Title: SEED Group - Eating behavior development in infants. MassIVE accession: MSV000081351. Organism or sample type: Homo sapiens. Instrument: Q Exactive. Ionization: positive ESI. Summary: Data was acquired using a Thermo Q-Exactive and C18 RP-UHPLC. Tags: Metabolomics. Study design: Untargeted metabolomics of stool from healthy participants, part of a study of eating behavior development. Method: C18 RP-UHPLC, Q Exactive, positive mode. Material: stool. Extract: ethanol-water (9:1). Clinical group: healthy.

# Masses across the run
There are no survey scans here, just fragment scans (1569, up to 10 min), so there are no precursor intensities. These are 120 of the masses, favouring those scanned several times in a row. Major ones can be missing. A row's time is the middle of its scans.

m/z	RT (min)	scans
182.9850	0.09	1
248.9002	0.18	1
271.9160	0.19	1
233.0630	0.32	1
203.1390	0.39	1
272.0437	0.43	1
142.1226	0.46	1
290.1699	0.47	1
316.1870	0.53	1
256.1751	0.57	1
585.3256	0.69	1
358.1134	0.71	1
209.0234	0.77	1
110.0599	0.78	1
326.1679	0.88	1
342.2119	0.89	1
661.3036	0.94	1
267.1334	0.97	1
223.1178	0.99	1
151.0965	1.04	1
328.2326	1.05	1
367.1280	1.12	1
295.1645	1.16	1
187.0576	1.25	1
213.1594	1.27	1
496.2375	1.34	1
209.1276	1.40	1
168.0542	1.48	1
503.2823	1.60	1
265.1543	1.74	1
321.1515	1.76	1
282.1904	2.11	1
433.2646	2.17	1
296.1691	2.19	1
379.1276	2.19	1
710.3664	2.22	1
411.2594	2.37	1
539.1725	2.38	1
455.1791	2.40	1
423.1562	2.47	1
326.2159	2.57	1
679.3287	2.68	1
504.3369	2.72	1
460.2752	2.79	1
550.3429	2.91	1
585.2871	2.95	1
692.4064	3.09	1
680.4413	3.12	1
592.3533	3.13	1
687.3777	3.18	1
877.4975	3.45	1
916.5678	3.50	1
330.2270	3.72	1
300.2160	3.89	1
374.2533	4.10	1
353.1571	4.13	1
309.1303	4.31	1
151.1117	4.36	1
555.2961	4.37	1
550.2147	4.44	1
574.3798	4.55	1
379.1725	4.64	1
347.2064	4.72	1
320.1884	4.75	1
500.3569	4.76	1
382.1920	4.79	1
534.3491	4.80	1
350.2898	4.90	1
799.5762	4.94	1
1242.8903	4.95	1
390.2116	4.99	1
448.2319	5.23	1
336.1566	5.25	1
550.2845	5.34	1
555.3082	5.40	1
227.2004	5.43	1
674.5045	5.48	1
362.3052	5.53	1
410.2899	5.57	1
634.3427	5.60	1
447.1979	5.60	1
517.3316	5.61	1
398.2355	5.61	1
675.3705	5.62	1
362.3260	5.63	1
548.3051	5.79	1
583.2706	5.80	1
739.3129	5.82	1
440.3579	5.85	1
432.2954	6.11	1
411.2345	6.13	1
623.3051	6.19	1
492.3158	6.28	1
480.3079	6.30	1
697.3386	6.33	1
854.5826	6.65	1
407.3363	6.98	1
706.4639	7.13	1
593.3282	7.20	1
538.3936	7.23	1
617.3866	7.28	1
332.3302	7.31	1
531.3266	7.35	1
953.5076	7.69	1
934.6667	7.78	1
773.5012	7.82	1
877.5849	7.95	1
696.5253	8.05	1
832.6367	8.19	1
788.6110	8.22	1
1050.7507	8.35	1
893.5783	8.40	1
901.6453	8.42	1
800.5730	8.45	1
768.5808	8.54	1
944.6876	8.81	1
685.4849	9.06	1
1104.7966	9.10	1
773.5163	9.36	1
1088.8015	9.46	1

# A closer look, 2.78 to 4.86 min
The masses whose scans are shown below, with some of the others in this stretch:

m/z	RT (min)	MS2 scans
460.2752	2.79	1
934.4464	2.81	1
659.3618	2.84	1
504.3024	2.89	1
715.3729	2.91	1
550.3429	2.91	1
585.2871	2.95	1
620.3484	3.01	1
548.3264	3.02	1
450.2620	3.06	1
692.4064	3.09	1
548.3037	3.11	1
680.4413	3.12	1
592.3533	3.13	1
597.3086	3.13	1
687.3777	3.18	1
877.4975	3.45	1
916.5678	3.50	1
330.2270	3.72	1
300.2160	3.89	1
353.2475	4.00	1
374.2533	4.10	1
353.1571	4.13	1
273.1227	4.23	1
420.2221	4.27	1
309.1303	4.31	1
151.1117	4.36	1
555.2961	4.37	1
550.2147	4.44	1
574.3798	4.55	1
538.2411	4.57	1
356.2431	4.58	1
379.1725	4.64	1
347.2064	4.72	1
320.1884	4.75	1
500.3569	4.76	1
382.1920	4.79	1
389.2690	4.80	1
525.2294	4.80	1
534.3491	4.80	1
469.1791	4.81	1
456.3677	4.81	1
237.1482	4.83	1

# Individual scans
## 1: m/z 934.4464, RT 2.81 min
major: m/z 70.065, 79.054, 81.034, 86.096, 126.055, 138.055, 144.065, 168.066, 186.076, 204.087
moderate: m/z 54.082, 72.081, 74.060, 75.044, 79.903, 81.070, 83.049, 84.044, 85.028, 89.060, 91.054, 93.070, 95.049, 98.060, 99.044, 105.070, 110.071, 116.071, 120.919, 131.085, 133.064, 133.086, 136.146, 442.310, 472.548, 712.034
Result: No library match. No formula scored well. Small ions: 168.066 C8H10NO3+, 144.065 C6H10NO3+, 138.055 C7H8NO2+, 131.085 C10H11+, 126.055 C6H8NO2+, 116.071 C5H10NO2+, 110.071 C5H8N3+, 105.070 C8H9+, 99.044 C5H7O2+, 98.060 C5H8NO+, 95.049 C6H7O+, 93.070 C7H9+, 91.054 C7H7+, 89.060 C4H9O2+, 86.096 C5H12N+, 85.028 C4H5O2+, 84.044 C4H6NO+, 83.049 C5H7O+, 81.070 C6H9+, 81.034 C5H5O+, 79.054 C6H7+, 75.044 C3H7O2+, 74.060 C3H8NO+, 72.081 C4H10N+, 70.065 C4H8N+.

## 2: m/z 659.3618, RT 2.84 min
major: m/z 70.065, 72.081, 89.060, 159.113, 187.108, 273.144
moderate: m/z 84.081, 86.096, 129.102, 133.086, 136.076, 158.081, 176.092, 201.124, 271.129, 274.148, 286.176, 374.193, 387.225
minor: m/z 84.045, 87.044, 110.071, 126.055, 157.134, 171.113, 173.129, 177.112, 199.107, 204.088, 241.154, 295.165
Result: Tentative composition C29H51N6O11+. The call may need more than this one scan. (p = 0.55).
Annotated peaks: 70.065 C4H8N+ | 72.081 C4H10N+ | 84.081 C5H10N+ | 86.096 C5H12N+ | 89.060 C4H9O2+ | 110.071 C5H8N3+ | 126.055 C6H8NO2+ | 129.102 C6H13N2O+ | 136.076 C8H10NO+ | 157.134 C8H17N2O+ | 158.081 C7H12NO3+ | 159.113 C7H15N2O2+ | 171.113 C8H15N2O2+ | 176.092 C7H14NO4+ | 187.108 C8H15N2O3+ | 201.124 C9H17N2O3+ | 271.129 C12H19N2O5+ | 273.144 C12H21N2O5+ | 286.176 C13H24N3O4+ | 374.193 C16H28N3O7+

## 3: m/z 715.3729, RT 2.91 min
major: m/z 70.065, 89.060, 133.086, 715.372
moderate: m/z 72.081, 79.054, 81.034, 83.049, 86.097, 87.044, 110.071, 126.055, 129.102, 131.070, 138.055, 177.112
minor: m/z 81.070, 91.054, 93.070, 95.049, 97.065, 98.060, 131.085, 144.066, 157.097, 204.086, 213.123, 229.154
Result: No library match. No formula scored well. Small ions: 138.055 C7H8NO2+, 131.070 C6H11O3+, 129.102 C6H13N2O+, 126.055 C6H8NO2+, 110.071 C5H8N3+, 89.060 C4H9O2+, 87.044 C4H7O2+, 86.097 C5H12N+, 83.049 C5H7O+, 81.034 C5H5O+, 79.054 C6H7+, 72.081 C4H10N+, 70.065 C4H8N+.

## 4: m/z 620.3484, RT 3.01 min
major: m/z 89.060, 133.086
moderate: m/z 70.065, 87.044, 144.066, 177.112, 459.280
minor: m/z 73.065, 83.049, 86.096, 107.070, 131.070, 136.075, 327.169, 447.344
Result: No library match. Tentative formulas, best first: C26H54NO15+ 0.41. Small ions: 144.066 C6H10NO3+, 89.060 C4H9O2+, 87.044 C4H7O2+, 70.065 C4H8N+.

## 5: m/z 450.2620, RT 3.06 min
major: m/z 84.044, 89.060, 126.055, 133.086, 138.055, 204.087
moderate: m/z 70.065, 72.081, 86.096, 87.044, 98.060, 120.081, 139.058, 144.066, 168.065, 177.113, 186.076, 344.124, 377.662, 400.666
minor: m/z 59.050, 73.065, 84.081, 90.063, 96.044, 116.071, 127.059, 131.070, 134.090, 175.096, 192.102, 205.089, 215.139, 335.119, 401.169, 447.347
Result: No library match. Tentative formulas, best first: C21H41NO7P+ 0.27. Small ions: 168.065 C8H10NO3+, 144.066 C6H10NO3+, 138.055 C7H8NO2+, 126.055 C6H8NO2+, 120.081 C8H10N+, 98.060 C5H8NO+, 89.060 C4H9O2+, 87.044 C4H7O2+, 86.096 C5H12N+, 84.044 C4H6NO+, 72.081 C4H10N+, 70.065 C4H8N+.

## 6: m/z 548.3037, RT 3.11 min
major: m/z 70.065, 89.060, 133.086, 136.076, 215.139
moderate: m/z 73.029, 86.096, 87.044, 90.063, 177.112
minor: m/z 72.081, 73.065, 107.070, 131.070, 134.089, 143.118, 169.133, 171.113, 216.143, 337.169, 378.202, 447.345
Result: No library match. No formula scored well. Small ions: 136.076 C8H10NO+, 89.060 C4H9O2+, 87.044 C4H7O2+, 86.096 C5H12N+, 73.029 C3H5O2+, 70.065 C4H8N+.

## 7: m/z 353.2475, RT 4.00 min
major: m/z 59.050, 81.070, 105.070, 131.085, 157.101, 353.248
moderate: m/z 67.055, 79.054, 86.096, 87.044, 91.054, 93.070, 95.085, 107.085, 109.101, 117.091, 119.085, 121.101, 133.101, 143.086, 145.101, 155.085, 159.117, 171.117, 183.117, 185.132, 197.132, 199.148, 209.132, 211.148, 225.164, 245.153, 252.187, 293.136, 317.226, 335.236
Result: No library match. No formula scored well. Losses from the precursor: H2O to 335.236, 2 H2O to 317.226. Small ions: 171.117 C13H15+, 159.117 C12H15+, 157.101 C12H13+, 155.085 C12H11+, 145.101 C11H13+, 143.086 C11H11+, 131.085 C10H11+, 121.101 C9H13+, 119.085 C9H11+, 117.091 C6H13O2+, 109.101 C8H13+, 107.085 C8H11+, 105.070 C8H9+, 95.085 C7H11+, 93.070 C7H9+, 91.054 C7H7+, 87.044 C4H7O2+, 86.096 C5H12N+, 81.070 C6H9+, 79.054 C6H7+, 67.055 C5H7+, 59.050 C3H7O+.

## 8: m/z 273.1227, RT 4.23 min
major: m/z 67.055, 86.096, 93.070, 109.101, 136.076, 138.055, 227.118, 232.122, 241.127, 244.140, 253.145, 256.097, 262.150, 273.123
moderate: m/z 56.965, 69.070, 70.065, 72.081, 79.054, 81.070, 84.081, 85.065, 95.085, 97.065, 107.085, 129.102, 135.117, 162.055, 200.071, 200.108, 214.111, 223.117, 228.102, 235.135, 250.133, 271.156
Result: Tentative composition C15H17N2O3+. (p = 0.86).
Annotated peaks: 67.055 C5H7+ | 69.070 C5H9+ | 70.065 C4H8N+ | 72.081 C4H10N+ | 79.054 C6H7+ | 81.070 C6H9+ | 84.081 C5H10N+ | 85.065 C5H9O+ | 86.096 C5H12N+ | 93.070 C7H9+ | 95.085 C7H11+ | 97.065 C6H9O+ | 107.085 C8H11+ | 109.101 C8H13+ | 136.076 C8H10NO+ | 138.055 C7H8NO2+ | 162.055 C9H8NO2+ | 200.071 C12H10NO2+ loss of C3H7NO | 200.108 C13H14NO+ loss of C2H3NO2 | 227.118 C14H15N2O+ loss of CH2O2 | 228.102 C14H14NO2+ loss of CH3NO | 256.097 C15H14NO3+ loss of NH3 | 273.123 C15H17N2O3+ (precursor)

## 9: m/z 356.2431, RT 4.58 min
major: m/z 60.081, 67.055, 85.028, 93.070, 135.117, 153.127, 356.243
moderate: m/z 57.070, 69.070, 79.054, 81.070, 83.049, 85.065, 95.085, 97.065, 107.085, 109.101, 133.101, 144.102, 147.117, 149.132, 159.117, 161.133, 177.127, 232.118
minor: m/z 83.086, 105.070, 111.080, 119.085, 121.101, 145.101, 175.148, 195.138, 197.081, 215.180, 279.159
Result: CAR 12:2;O, C19H33NO5, [M+H]+; acylcarnitine by its class-specific fragments.
Annotated peaks: 57.070 C4H9+ | 60.081 C3H10N+ | 67.055 C5H7+ | 69.070 C5H9+ | 79.054 C6H7+ | 81.070 C6H9+ | 83.049 C5H7O+ | 83.086 C6H11+ | 85.028 C4H5O2+ | 85.065 C5H9O+ | 93.070 C7H9+ | 95.085 C7H11+ | 97.065 C6H9O+ | 105.070 C8H9+ | 107.085 C8H11+ | 109.101 C8H13+ | 111.080 C7H11O+ | 119.085 C9H11+ | 121.101 C9H13+ | 135.117 C10H15+ | 144.102 C7H14NO2+ | 145.101 C11H13+ | 147.117 C11H15+ | 149.132 C11H17+ | 153.127 C10H17O+ | 159.117 C12H15+ | 161.133 C12H17+ | 175.148 C13H19+ | 177.127 C12H17O+ | 195.138 C12H19O2+ | 197.081 C10H13O4+ | 215.180 C16H23+ | 232.118 C10H18NO5+ | 279.159 C16H23O4+ | 356.243 C19H34NO5+ (precursor)

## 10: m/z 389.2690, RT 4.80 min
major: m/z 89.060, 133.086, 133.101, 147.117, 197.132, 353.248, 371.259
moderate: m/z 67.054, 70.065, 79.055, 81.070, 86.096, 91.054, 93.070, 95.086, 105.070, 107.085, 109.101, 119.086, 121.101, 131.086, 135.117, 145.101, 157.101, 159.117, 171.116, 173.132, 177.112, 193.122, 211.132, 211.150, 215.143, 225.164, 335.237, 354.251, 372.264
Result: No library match. No formula scored well. Losses from the precursor: H2O to 371.259, 2 H2O to 353.248, 3 H2O to 335.237. Small ions: 173.132 C13H17+, 171.116 C13H15+, 159.117 C12H15+, 157.101 C12H13+, 147.117 C11H15+, 145.101 C11H13+, 135.117 C10H15+, 131.086 C10H11+, 121.101 C9H13+, 119.086 C9H11+, 109.101 C8H13+, 107.085 C8H11+, 105.070 C8H9+, 95.086 C7H11+, 93.070 C7H9+, 91.054 C7H7+, 89.060 C4H9O2+, 86.096 C5H12N+, 81.070 C6H9+, 79.055 C6H7+, 70.065 C4H8N+, 67.054 C5H7+.

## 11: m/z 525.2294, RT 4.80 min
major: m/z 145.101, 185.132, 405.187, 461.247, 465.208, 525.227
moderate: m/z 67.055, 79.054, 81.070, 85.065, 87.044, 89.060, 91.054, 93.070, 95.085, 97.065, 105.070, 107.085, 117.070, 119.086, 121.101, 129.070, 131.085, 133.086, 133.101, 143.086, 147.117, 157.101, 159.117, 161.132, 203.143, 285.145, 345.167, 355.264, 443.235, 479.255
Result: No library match. Tentative formulas, best first: C22H41N2O8S2+ 0.08. Losses from the precursor: C2H4O2 to 465.208, C6H12O6 to 345.167. Small ions: 161.132 C12H17+, 159.117 C12H15+, 157.101 C12H13+, 147.117 C11H15+, 145.101 C11H13+, 143.086 C11H11+, 131.085 C10H11+, 129.070 C10H9+, 121.101 C9H13+, 119.086 C9H11+, 117.070 C9H9+, 107.085 C8H11+, 105.070 C8H9+, 97.065 C6H9O+, 95.085 C7H11+, 93.070 C7H9+, 91.054 C7H7+, 89.060 C4H9O2+, 87.044 C4H7O2+, 85.065 C5H9O+, 81.070 C6H9+, 79.054 C6H7+, 67.055 C5H7+.

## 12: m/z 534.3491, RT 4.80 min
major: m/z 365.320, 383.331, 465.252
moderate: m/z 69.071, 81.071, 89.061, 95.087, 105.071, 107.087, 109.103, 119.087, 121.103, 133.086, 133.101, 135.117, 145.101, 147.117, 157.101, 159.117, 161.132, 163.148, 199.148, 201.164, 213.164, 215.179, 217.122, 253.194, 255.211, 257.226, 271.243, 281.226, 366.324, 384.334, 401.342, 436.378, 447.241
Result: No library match. No formula scored well. Small ions: 163.148 C12H19+, 161.132 C12H17+, 159.117 C12H15+, 157.101 C12H13+, 147.117 C11H15+, 145.101 C11H13+, 135.117 C10H15+.

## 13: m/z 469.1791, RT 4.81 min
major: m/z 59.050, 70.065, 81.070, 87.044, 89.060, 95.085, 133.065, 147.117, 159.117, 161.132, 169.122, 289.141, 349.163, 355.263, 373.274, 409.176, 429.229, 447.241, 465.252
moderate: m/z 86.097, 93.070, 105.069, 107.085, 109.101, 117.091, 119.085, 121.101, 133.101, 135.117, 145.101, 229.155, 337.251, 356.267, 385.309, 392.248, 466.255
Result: Tentative composition C25H29N2O5S+. (p = 0.56).
Annotated peaks: 59.050 C3H7O+ | 70.065 C4H8N+ | 81.070 C6H9+ | 86.097 C5H12N+ | 87.044 C4H7O2+ | 93.070 C7H9+ | 95.085 C7H11+ | 105.069 C8H9+ | 107.085 C8H11+ | 109.101 C8H13+ | 117.091 C6H13O2+ | 119.085 C9H11+ | 121.101 C9H13+ | 133.065 C9H9O+ | 135.117 C10H15+ | 145.101 C11H13+ | 147.117 C11H15+ | 159.117 C12H15+ | 161.132 C12H17+ | 169.122 C10H17O2+ | 229.155 C11H21N2O3+ | 349.163 C23H25OS+ | 409.176 C23H25N2O5+ loss of C2H4S

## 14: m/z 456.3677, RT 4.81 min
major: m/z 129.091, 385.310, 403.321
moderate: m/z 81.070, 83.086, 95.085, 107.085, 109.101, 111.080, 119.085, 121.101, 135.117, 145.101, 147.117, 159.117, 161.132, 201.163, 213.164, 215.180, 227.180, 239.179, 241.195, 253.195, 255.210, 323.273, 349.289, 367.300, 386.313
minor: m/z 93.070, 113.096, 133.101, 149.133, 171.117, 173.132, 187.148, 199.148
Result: Tentatively CC(O)C(O)CCC(C)C1CCC2C3C(O)CC4CC(O)CCC4(C)C3CC(O)C12C or a related isomer (C26H46O5, [M+NH4]+). (p = 0.52). Class: Steroids and steroid derivatives.
Annotated peaks: 81.070 C6H9+ | 83.086 C6H11+ | 93.070 C7H9+ | 95.085 C7H11+ | 107.085 C8H11+ | 109.101 C8H13+ | 111.080 C7H11O+ | 113.096 C7H13O+ | 119.085 C9H11+ | 121.101 C9H13+ | 129.091 C7H13O2+ | 135.117 C10H15+ | 145.101 C11H13+ | 147.117 C11H15+ | 149.133 C11H17+ | 159.117 C12H15+ | 161.132 C12H17+ | 173.132 C13H17+ | 187.148 C14H19+ | 199.148 C15H19+ | 201.163 C15H21+ | 213.164 C16H21+ | 215.180 C16H23+ | 227.180 C17H23+ | 239.179 C18H23+ | 241.195 C18H25+ | 323.273 C24H35+ | 367.300 C26H39O+ | 385.310 C26H41O2+ | 403.321 C26H43O3+ loss of 2 H2O + NH3
Candidates for C26H46O5 [M+NH4]+, with the chance of each: CC(O)C(O)CCC(C)C1CCC2C3C(O)CC4CC(O)CCC4(C)C3CC(O)C12C (0.22) | CC(CCC(O)CCO)C1CCC2C3C(O)CC4CC(O)CCC4(C)C3CC(O)C12C (0.13) | something else (0.65)

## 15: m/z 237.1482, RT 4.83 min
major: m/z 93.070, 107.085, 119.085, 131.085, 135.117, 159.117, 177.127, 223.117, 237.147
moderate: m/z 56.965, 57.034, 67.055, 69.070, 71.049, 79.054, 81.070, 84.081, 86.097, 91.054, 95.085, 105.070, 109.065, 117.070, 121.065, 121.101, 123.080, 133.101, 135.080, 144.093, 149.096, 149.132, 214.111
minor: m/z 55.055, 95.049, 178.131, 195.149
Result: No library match. No formula scored well. Losses from the precursor: C2H4O2 to 177.127. Small ions: 159.117 C12H15+, 149.132 C11H17+, 149.096 C10H13O+, 135.117 C10H15+, 135.080 C9H11O+, 131.085 C10H11+, 123.080 C8H11O+, 121.101 C9H13+, 121.065 C8H9O+, 119.085 C9H11+, 117.070 C9H9+, 109.065 C7H9O+, 107.085 C8H11+, 105.070 C8H9+, 95.085 C7H11+, 93.070 C7H9+, 91.054 C7H7+, 86.097 C5H12N+, 84.081 C5H10N+, 81.070 C6H9+, 79.054 C6H7+, 71.049 C4H7O+, 69.070 C5H9+, 67.055 C5H7+, 57.034 C3H5O+.

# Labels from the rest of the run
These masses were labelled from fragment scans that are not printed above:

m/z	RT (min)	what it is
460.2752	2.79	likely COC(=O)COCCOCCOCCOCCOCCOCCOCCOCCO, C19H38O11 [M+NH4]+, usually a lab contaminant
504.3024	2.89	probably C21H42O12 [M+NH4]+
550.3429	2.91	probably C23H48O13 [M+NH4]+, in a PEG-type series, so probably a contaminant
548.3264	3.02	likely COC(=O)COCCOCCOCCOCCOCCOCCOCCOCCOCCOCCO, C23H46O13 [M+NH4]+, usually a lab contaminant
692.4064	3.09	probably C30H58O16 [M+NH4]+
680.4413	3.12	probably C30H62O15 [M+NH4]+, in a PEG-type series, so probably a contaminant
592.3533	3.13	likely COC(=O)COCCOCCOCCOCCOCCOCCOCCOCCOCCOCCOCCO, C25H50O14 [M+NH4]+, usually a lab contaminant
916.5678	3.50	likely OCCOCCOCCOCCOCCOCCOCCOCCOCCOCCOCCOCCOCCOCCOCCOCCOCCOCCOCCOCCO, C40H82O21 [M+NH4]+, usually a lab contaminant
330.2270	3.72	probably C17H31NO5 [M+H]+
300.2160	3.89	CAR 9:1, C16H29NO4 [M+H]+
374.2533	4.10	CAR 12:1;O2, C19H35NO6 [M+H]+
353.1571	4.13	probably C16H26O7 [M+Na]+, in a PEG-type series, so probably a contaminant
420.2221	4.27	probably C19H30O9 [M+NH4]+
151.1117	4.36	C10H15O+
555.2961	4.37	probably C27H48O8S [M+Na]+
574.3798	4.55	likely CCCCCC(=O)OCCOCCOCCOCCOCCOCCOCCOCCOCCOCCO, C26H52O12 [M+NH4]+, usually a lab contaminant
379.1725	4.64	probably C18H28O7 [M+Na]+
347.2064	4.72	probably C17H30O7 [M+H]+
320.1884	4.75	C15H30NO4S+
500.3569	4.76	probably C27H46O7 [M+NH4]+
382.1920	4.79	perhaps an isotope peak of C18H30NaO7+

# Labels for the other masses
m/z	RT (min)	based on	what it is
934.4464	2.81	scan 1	unknown
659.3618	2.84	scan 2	tentatively C29H51N6O11+
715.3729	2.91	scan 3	unknown
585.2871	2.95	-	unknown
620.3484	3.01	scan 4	unknown
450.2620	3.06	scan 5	unknown
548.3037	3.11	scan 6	unknown
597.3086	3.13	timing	probably [M+Na]+ of the molecule that gives 592.3533 (likely COC(=O)COCCOCCOCCOCCOCCOCCOCCOCCOCCOCCOCCO), usually a lab contaminant
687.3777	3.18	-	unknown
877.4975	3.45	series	likely an ethoxylated polymer, in a series with steps of C2H4O
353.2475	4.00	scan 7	unknown
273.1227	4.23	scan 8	tentatively C15H17N2O3+
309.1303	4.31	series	likely an ethoxylated polymer, in a series with steps of C2H4O
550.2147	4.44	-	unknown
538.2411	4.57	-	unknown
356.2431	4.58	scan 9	CAR 12:2;O, C19H33NO5 [M+H]+
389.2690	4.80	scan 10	unknown
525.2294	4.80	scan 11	unknown
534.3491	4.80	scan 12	unknown
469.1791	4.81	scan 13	tentatively C25H29N2O5S+
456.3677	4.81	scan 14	tentatively CC(O)C(O)CCC(C)C1CCC2C3C(O)CC4CC(O)CCC4(C)C3CC(O)C12C or an isomer, C26H46O5 [M+NH4]+
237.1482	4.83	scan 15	unknown

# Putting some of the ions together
- At 3.13 min, 2 masses probably come from one molecule, likely COC(=O)COCCOCCOCCOCCOCCOCCOCCOCCOCCOCCOCCO (C25H50O14), usually a lab contaminant: 592.3533 [M+NH4]+ and 597.3086 [M+Na]+.